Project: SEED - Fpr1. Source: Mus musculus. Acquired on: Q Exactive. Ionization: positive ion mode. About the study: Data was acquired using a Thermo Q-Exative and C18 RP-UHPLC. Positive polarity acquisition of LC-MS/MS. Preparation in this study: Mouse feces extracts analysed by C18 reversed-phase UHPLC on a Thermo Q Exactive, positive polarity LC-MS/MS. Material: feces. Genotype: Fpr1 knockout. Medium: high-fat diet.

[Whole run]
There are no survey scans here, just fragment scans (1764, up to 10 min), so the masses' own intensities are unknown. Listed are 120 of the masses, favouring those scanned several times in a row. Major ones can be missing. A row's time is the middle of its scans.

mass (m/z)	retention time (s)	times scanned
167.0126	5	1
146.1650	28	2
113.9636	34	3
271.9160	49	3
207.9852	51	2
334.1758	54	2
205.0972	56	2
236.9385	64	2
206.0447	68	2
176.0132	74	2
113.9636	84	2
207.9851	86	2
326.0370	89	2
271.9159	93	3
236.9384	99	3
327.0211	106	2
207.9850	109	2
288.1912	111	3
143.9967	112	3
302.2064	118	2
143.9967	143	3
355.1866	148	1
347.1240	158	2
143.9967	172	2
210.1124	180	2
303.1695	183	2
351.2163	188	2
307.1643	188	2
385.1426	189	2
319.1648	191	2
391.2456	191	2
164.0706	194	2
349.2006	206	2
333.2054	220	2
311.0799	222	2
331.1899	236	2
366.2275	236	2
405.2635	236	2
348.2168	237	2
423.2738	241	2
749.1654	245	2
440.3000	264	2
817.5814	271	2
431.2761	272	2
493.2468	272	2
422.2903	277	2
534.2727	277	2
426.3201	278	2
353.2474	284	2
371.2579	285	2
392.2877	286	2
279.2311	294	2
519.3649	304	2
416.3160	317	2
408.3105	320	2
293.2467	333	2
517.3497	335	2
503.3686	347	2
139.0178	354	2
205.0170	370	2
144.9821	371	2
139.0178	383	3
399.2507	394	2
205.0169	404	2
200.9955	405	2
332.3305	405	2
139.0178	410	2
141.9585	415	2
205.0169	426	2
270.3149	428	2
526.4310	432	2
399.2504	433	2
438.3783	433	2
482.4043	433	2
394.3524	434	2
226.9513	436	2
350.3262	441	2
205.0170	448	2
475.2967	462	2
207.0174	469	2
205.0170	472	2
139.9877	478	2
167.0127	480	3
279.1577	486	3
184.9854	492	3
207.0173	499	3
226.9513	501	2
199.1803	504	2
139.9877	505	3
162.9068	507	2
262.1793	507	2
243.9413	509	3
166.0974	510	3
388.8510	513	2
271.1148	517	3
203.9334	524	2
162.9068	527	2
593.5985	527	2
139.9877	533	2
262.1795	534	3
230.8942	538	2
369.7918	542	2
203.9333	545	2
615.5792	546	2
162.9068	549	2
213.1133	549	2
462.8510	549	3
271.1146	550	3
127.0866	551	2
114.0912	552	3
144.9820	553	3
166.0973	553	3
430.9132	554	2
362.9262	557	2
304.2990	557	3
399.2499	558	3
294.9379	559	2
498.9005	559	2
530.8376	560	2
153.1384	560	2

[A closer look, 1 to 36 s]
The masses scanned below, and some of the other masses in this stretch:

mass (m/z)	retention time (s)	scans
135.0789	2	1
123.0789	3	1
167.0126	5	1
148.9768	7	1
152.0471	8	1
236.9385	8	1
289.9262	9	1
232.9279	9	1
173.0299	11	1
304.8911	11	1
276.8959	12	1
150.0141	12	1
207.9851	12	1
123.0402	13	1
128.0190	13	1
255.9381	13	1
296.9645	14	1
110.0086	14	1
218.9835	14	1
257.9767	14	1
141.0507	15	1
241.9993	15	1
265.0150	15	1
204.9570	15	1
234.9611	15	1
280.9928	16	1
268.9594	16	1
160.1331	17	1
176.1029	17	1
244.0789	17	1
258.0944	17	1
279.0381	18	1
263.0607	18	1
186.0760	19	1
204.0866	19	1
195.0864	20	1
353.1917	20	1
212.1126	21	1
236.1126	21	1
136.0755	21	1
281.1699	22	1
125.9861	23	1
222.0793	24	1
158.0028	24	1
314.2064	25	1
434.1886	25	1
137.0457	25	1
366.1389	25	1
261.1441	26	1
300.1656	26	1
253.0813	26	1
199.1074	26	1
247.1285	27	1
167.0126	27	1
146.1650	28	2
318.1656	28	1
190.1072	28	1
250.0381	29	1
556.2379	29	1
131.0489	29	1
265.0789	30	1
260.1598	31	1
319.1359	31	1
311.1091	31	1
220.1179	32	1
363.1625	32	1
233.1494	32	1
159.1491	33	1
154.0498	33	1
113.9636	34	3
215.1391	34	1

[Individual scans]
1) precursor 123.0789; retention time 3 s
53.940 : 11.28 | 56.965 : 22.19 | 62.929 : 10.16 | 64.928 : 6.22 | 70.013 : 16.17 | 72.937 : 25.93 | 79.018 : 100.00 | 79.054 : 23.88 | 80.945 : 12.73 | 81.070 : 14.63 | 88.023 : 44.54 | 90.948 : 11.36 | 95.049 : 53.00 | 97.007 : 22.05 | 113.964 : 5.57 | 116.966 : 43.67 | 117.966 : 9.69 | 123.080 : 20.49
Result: C8H11O+; most likely C8H10O as [M+H]+. No structure assigned.

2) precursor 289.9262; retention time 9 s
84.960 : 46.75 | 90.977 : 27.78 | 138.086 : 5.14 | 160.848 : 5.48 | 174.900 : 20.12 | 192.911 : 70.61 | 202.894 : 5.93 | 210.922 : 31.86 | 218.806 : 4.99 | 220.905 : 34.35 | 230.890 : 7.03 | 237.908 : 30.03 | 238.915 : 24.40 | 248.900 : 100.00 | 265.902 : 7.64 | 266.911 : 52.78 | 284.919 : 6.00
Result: Likely inorganic or metal-containing ion.

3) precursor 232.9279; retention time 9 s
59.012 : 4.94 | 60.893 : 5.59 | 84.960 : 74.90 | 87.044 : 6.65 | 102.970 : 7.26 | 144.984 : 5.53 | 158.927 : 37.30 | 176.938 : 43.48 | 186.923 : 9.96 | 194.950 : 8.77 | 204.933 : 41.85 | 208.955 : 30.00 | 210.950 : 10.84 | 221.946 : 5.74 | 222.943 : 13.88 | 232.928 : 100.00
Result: Likely inorganic or metal-containing ion.

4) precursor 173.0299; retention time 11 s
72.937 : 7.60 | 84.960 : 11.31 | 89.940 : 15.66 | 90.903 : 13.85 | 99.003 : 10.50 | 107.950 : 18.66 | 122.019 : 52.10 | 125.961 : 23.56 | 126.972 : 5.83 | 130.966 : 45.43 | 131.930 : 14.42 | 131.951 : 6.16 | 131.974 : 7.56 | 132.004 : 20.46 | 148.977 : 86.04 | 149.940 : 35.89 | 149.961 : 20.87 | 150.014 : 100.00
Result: Likely inorganic or metal-containing ion.

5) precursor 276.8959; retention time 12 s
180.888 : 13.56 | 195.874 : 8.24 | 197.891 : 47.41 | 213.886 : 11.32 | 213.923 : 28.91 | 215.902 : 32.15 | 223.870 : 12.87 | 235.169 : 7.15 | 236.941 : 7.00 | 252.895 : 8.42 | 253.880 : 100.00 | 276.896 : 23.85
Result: Likely inorganic or metal-containing ion.

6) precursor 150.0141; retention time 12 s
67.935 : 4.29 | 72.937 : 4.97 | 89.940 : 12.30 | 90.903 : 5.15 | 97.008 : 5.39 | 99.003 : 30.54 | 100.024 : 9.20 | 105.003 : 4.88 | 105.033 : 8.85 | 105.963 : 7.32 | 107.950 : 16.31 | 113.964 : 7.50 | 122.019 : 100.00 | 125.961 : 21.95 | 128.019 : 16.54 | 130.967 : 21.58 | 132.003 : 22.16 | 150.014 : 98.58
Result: Mass differences fit H2O to 132.003, CO to 122.019. Formula: undetermined. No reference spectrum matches.

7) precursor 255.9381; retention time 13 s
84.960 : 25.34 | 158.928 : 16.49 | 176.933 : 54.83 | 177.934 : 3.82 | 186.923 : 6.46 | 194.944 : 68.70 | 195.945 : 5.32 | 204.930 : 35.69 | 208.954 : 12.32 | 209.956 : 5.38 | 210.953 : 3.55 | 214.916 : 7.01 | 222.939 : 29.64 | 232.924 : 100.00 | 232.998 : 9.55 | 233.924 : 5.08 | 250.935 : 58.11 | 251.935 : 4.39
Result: Likely inorganic or metal-containing ion.

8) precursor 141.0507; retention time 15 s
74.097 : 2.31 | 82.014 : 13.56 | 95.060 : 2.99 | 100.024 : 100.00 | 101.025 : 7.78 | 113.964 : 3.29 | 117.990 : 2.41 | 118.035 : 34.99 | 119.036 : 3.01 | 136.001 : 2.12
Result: Probably not a sample metabolite as such: magnesium adduct ion, MgC4H9N2O2+.

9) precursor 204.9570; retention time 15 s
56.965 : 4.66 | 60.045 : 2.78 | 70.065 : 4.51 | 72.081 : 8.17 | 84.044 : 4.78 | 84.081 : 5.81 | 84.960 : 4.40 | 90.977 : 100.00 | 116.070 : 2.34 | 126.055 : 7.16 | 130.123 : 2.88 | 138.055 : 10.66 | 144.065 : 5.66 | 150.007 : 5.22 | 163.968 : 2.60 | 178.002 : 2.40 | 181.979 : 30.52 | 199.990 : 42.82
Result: Formula: undetermined. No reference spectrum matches.

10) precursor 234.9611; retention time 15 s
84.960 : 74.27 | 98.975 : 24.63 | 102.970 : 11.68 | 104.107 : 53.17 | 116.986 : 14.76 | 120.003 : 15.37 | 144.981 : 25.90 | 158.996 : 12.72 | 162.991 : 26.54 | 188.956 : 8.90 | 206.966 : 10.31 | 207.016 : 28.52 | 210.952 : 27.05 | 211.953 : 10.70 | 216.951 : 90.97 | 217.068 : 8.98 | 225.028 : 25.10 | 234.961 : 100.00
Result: Probably not a sample metabolite as such: calcium adduct ion, CaC8H5NO3S+.

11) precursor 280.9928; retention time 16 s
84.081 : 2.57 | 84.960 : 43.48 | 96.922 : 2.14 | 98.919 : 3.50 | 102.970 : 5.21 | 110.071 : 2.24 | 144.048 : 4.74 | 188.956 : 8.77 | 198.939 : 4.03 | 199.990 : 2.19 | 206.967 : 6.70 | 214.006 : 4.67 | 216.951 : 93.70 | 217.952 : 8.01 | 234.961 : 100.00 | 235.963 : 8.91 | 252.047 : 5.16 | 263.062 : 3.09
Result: Likely inorganic or metal-containing ion.

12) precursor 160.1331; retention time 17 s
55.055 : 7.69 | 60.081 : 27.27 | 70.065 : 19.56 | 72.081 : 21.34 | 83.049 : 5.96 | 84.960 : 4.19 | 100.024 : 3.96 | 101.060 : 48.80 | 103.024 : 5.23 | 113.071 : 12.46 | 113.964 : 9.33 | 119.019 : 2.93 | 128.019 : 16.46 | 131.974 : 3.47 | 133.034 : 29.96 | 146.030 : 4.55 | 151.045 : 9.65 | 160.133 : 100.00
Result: Composition C8H18NO2+; not identified further. A better scan would help confirm this.
Assigned peaks: 55.055: C4H7+ | 60.081: C3H10N+ | 70.065: C4H8N+ loss of C4H10O2 | 72.081: C4H10N+ loss of C4H8O2 | 83.049: C5H7O+ | 101.060: C5H9O2+ loss of C3H9N | 160.133: C8H18NO2+ precursor

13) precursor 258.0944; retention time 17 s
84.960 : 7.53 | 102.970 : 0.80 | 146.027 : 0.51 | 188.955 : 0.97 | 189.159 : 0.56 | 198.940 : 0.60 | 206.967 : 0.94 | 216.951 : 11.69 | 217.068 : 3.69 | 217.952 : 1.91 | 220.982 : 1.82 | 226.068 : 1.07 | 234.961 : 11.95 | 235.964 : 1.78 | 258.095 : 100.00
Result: Ion formula probably C9H17NNaO6+. This ion alone may not settle the call.

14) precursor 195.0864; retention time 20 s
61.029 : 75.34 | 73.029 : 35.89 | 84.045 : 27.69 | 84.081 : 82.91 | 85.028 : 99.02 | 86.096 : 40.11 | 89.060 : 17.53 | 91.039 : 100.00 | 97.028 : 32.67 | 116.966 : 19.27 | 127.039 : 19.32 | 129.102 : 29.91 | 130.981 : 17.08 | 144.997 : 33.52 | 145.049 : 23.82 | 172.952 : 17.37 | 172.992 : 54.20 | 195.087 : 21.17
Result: Small ions: 91.039 C3H7O3+, 89.060 C4H9O2+, 84.081 C5H10N+, 84.045 C4H6NO+, 73.029 C3H5O2+, 61.029 C2H5O2+. Formula: undetermined. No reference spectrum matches.

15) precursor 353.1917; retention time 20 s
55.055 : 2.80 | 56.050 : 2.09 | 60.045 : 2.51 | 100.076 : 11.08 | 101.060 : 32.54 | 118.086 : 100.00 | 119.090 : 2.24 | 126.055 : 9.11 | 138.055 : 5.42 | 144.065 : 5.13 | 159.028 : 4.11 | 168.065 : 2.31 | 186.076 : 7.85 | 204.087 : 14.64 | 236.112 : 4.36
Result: Tentative formulas, best first: C14H29N2O8+ 0.56. Under C14H29N2O8+: fragments: 236.112 C9H18NO6+, 204.087 C8H14NO5+, 186.076 C8H12NO4+, 144.065 C6H10NO3+, 138.055 C7H8NO2+, 126.055 C6H8NO2+, 118.086 C5H12NO2+, 101.060 C5H9O2+, 100.076 C5H10NO+. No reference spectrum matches.

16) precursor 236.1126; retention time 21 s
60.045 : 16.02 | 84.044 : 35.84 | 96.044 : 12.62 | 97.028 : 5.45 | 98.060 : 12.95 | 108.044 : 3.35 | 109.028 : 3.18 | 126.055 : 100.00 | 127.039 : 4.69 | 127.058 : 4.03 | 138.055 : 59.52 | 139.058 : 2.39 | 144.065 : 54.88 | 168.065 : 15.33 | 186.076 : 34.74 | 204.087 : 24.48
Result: Likely Methyl 2-acetamido-2-deoxy-glucopyranoside, COC1OC(CO)C(O)C(O)C1NC(C)=O or a close isomer (C9H17NO6, [M+H]+). Likely class: Organooxygen compounds.
Ranked candidates for C9H17NO6 [M+H]+: Methyl 2-acetamido-2-deoxy-glucopyranoside, COC1OC(CO)C(O)C(O)C1NC(C)=O: 30% | COC1OC(CO)C(O)C(NC(C)=O)C1O: 4% | COC1OC(C(O)CO)C(O)C1NC(C)=O: 3% | other: 63%
Assigned peaks: 60.045: C2H6NO+ | 84.044: C4H6NO+ | 96.044: C5H6NO+ | 97.028: C5H5O2+ | 98.060: C5H8NO+ | 126.055: C6H8NO2+ | 127.039: C6H7O3+ | 138.055: C7H8NO2+ | 144.065: C6H10NO3+ loss of C3H8O3 | 168.065: C8H10NO3+ | 186.076: C8H12NO4+ | 204.087: C8H14NO5+ loss of CH4O

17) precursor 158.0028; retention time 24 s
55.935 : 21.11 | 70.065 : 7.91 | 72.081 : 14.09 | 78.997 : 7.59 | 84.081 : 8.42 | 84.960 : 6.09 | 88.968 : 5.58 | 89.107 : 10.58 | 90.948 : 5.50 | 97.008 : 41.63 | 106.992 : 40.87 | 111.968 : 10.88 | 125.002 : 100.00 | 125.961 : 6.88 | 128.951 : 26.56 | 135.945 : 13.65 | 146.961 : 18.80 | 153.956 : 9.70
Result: Formula: undetermined. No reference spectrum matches.

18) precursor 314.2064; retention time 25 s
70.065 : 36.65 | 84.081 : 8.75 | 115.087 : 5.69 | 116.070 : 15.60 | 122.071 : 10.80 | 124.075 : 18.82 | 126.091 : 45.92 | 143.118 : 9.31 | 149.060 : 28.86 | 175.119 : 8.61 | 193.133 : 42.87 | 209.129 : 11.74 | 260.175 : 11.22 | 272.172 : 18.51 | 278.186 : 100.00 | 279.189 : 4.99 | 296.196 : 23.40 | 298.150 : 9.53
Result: Mass differences fit H2O to 296.196, 2 H2O to 278.186, 3 H2O to 260.175. Tentative formulas, best first: C15H28N3O4+ 0.86. If right, neutral C15H27N3O4, [M+H]+. Under C15H28N3O4+: assigned product ions: 296.196 C15H26N3O3+, 278.186 C15H24N3O2+, 260.175 C15H22N3O+, 209.129 C11H17N2O2+, 193.133 C11H17N2O+, 149.060 C9H9O2+, 143.118 C7H15N2O+, 126.091 C7H12NO+, 124.075 C7H10NO+, 122.071 C6H8N3+, 116.070 C5H10NO2+, 115.087 C5H11N2O+, 84.081 C5H10N+, 70.065 C4H8N+. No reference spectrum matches.

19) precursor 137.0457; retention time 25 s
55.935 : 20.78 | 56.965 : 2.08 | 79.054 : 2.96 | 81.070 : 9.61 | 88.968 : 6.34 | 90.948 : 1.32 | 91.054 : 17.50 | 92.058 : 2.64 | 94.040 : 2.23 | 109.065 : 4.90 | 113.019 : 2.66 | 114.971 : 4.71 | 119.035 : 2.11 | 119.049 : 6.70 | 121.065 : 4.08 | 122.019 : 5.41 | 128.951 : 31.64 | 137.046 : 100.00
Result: Ion formula probably C5H5N4O+. A better scan would help confirm this.

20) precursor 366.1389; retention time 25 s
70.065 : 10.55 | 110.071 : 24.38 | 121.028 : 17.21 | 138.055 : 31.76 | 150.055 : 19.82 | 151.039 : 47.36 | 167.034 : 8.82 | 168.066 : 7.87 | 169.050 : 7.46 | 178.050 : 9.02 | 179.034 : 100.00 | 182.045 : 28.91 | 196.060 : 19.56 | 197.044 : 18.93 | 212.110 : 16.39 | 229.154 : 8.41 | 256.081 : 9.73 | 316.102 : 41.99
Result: Tentatively N-acetyl-9-O-acetyl-2-O-methyl-alpha-neuraminic acid, COC1(C(=O)O)CC(O)C(NC(C)=O)C(C(O)C(O)COC(C)=O)O1 or a related isomer (C14H23NO10, [M+H]+).
Ranked candidates for C14H23NO10 [M+H]+: N-acetyl-9-O-acetyl-2-O-methyl-alpha-neuraminic acid, COC1(C(=O)O)CC(O)C(NC(C)=O)C(C(O)C(O)COC(C)=O)O1: 35% | COC(COC(C)=O)C(O)C1OC(O)(C(=O)O)CC(O)C1NC(C)=O: 7% | COC1(C(=O)O)CC(OC(C)=O)C(NC(C)=O)C(C(O)C(O)CO)O1: 5% | COC(CO)C(O)C1OC(O)(C(=O)O)CC(OC(C)=O)C1NC(C)=O: 3% | other: 50%
Assigned peaks: 70.065: C4H8N+ | 121.028: C7H5O2+ | 138.055: C7H8NO2+ | 150.055: C8H8NO2+ | 151.039: C8H7O3+ | 167.034: C8H7O4+ | 168.066: C8H10NO3+ | 169.050: C8H9O4+ | 178.050: C9H8NO3+ | 179.034: C9H7O4+ | 182.045: C8H8NO4+ | 196.060: C9H10NO4+ | 197.044: C9H9O5+ | 256.081: C11H14NO6+ | 316.102: C13H18NO8+

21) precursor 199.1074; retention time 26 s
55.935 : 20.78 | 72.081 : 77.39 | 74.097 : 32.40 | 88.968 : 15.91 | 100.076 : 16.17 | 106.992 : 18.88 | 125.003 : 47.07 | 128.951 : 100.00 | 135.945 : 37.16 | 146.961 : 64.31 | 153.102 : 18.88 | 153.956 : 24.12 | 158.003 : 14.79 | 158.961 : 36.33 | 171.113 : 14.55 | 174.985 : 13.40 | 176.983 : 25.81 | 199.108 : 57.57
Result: Ion formula probably C9H15N2O3+. A better scan would help confirm this. Much of the strong signal is not assigned to this ion.

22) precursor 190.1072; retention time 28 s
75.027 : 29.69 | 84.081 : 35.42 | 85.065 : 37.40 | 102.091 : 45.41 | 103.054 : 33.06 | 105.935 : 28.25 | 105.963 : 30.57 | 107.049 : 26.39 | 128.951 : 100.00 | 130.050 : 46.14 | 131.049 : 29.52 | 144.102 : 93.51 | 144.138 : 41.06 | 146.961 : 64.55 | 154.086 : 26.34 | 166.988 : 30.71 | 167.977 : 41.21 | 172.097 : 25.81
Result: Composition C8H16NO4+; not identified further. Much of the strong signal is not assigned to this ion.

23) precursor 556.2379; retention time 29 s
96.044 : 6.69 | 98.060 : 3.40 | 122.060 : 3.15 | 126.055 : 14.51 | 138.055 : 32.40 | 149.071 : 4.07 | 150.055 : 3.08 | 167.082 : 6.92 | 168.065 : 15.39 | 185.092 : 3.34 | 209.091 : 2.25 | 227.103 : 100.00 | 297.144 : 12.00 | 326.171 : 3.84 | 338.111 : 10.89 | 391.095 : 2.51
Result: Small ions: 167.082 C8H11N2O2+, 126.055 C6H8NO2+, 96.044 C5H6NO+. Formula: undetermined. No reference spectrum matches.

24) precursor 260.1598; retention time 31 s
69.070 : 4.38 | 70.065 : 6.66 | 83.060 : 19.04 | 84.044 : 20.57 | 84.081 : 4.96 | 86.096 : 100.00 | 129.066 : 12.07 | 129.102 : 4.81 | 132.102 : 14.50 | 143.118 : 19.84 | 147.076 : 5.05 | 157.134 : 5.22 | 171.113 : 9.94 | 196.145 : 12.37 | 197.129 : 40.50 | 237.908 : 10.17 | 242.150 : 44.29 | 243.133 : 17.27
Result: C11H22N3O4+; most likely C11H21N3O4 as [M+H]+. No structure assigned.
Ranked candidates for C11H21N3O4 [M+H]+: Gln-Ile, CCC(C)C(NC(=O)C(N)CCC(N)=O)C(=O)O: 10% | Gln-Leu, CC(C)CC(NC(=O)C(N)CCC(N)=O)C(=O)O: 6% | other: 84%
Assigned peaks: 69.070: C5H9+ | 70.065: C4H8N+ | 83.060: C4H7N2+ | 84.044: C4H6NO+ | 84.081: C5H10N+ | 86.096: C5H12N+ | 129.066: C5H9N2O2+ | 129.102: C6H13N2O+ | 132.102: C6H14NO2+ | 143.118: C7H15N2O+ | 147.076: C5H11N2O3+ | 157.134: C8H17N2O+ | 171.113: C8H15N2O2+ loss of C3H7NO2 | 196.145: C10H18N3O+ loss of CH2O2 + H2O | 197.129: C10H17N2O2+ loss of CH5NO2 | 242.150: C11H20N3O3+ loss of H2O | 243.133: C11H19N2O4+ loss of NH3

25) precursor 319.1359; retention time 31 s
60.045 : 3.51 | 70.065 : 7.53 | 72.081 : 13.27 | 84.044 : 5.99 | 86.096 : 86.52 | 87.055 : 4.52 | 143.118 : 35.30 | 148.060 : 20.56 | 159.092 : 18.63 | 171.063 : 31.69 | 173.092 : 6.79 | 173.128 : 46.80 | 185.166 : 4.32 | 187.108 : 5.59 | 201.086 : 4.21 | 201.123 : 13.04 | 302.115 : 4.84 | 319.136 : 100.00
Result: Small ions: 173.128 C8H17N2O2+, 159.092 C10H11N2+, 143.118 C7H15N2O+, 87.055 C3H7N2O+, 86.096 C5H12N+, 84.044 C4H6NO+, 72.081 C4H10N+, 70.065 C4H8N+. Tentative formulas, best first: C10H19N6O6+ 0.20. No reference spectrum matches.

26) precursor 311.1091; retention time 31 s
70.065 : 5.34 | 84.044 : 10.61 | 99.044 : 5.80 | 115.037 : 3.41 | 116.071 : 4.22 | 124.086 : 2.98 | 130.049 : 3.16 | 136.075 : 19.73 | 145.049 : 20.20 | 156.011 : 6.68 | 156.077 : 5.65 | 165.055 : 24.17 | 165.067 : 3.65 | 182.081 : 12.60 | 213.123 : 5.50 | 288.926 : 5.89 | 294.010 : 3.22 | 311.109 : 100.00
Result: Small ions: 130.049 C5H8NO3+, 124.086 C6H10N3+, 116.071 C5H10NO2+, 99.044 C5H7O2+, 84.044 C4H6NO+, 70.065 C4H8N+. Tentative formulas, best first: C11H15N6O5+ 0.15. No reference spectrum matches.

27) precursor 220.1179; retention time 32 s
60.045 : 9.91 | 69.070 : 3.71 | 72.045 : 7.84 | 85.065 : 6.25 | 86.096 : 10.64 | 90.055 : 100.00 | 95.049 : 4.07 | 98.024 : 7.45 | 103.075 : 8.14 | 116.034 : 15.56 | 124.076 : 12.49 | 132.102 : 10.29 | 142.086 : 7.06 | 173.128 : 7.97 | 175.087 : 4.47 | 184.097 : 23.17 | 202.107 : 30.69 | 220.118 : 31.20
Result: pantothenic acid, C9H17NO5, [M+H]+, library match (level 2). SMILES CC(C)(CO)C(O)C(=O)NCCC(=O)O.
Assigned peaks: 69.070: C5H9+ | 72.045: C3H6NO+ | 85.065: C5H9O+ | 86.096: C5H12N+ | 90.055: C3H8NO2+ | 95.049: C6H7O+ | 98.024: C4H4NO2+ | 103.075: C5H11O2+ (*C(O)C(C)(C)CO) | 116.034: C4H6NO3+ (*C(=O)NCCC(=O)O) | 124.076: C7H10NO+ | 142.086: C7H12NO2+ loss of C2H6O3 | 184.097: C9H14NO3+ loss of 2 H2O | 202.107: C9H16NO4+ loss of H2O | 220.118: C9H18NO5+ precursor

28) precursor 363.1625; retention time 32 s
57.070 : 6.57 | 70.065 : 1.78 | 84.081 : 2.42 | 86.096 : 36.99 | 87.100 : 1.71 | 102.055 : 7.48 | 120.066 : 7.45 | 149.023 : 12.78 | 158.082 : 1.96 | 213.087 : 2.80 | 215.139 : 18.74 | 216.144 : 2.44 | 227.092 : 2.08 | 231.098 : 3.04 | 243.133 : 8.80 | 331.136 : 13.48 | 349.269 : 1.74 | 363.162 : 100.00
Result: Mass differences fit CH4O to 331.136. Small ions: 158.082 C7H12NO3+, 120.066 C4H10NO3+, 102.055 C4H8NO2+, 86.096 C5H12N+, 84.081 C5H10N+, 57.070 C4H9+. Formula: undetermined. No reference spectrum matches.

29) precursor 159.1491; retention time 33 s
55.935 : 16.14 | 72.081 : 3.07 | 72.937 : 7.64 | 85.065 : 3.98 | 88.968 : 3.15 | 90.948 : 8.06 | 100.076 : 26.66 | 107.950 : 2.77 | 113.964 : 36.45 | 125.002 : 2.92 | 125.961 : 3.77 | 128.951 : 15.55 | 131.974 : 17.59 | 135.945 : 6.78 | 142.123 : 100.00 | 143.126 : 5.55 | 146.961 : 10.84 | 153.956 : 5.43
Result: C8H19N2O+; most likely C8H18N2O as [M+H]+. No structure assigned.
Ranked candidates for C8H18N2O [M+H]+: N-(3-aminopropyl)pentanamide, CCCCC(=O)NCCCN (in silico): 5% | putrescine-C4:0, CCCC(=O)NCCCCN: 5% | 5-amino-N-propylpentanamide, CCCNC(=O)CCCCN: 3% | other: 87%
Assigned peaks: 100.076: C5H10NO+ loss of C3H9N | 142.123: C8H16NO+ loss of NH3

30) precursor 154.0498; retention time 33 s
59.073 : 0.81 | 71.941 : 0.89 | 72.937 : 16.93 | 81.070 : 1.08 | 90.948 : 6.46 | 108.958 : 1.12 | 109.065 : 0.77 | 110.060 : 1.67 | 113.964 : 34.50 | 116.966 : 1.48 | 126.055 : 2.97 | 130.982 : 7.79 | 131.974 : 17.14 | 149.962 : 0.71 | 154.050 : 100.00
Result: Likely inorganic or metal-containing ion.

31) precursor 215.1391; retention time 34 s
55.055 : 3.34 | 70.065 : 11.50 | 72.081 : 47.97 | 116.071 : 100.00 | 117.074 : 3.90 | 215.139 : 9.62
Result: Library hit: Valylproline; C10H18N2O3; [M+H]+; CC(C)C(N)C(=O)N1CCCC1C(=O)O.
Assigned peaks: 55.055: C4H7+ | 70.065: C4H8N+ pyrrolinium (proline/pyrrolidine immonium) | 72.081: C4H10N+ valine immonium | 116.071: C5H10NO2+ (*N1CCCC1C(=O)O) | 215.139: C10H19N2O3+ precursor

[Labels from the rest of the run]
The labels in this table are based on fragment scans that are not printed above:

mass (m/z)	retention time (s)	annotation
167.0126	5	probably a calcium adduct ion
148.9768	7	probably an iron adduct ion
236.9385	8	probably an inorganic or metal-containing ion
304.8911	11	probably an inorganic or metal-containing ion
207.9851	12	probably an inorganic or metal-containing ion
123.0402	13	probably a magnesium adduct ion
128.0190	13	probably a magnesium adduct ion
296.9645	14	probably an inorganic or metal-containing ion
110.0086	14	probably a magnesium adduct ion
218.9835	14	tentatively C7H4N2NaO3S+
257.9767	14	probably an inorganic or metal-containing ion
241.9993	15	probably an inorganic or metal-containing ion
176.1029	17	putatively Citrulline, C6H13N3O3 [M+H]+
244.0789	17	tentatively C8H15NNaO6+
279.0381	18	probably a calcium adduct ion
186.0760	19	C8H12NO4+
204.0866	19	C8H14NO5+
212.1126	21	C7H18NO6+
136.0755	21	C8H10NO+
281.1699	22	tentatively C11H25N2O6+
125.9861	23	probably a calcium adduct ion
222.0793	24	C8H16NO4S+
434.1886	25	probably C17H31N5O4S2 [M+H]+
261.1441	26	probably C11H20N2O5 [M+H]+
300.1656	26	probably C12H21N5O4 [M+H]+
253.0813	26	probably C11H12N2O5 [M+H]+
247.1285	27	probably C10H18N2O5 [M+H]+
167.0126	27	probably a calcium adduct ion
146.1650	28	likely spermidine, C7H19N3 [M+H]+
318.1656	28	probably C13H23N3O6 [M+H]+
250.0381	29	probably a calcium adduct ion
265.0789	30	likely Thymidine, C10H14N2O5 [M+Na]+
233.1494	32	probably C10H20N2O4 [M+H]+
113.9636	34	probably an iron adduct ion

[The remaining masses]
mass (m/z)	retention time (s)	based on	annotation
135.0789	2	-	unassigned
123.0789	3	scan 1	probably C8H10O [M+H]+
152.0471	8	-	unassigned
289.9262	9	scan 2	probably an inorganic or metal-containing ion
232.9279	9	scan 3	probably an inorganic or metal-containing ion
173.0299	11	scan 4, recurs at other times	probably an inorganic or metal-containing ion (perhaps background, or a peak's tail)
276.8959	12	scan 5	probably an inorganic or metal-containing ion
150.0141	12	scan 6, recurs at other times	unassigned (perhaps background, or a peak's tail)
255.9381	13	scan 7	probably an inorganic or metal-containing ion
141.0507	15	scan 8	probably a magnesium adduct ion
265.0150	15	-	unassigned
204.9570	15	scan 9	unassigned
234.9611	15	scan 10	probably a calcium adduct ion
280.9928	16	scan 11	probably an inorganic or metal-containing ion
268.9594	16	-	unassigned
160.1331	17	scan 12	probably C8H18NO2+
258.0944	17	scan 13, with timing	probably [M+Na]+ of the molecule that gives 236.1126 (likely Methyl 2-acetamido-2-deoxy-glucopyranoside or an isomer)
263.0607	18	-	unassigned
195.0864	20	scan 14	unassigned
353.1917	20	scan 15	unassigned
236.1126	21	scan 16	likely Methyl 2-acetamido-2-deoxy-glucopyranoside or an isomer, C9H17NO6 [M+H]+
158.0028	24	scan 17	unassigned
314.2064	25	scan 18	unassigned
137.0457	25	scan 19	tentatively C5H5N4O+
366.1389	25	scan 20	tentatively N-acetyl-9-O-acetyl-2-O-methyl-alpha-neuraminic acid or an isomer, C14H23NO10 [M+H]+
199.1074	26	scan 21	tentatively C9H15N2O3+ (the spectrum may be mixed)
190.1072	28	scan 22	probably C8H16NO4+ (the spectrum may be mixed)
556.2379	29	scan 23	unassigned
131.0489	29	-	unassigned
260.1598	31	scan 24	probably C11H21N3O4 [M+H]+
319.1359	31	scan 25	unassigned
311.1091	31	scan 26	unassigned
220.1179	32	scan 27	putatively pantothenic acid, C9H17NO5 [M+H]+
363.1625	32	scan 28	unassigned
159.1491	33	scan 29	probably C8H18N2O [M+H]+
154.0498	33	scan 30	probably an inorganic or metal-containing ion
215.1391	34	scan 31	putatively Valylproline, C10H18N2O3 [M+H]+

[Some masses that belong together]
- At 21 s, 2 masses probably come from one molecule, likely Methyl 2-acetamido-2-deoxy-glucopyranoside or an isomer (C9H17NO6): 236.1126 [M+H]+ and 258.0944 [M+Na]+.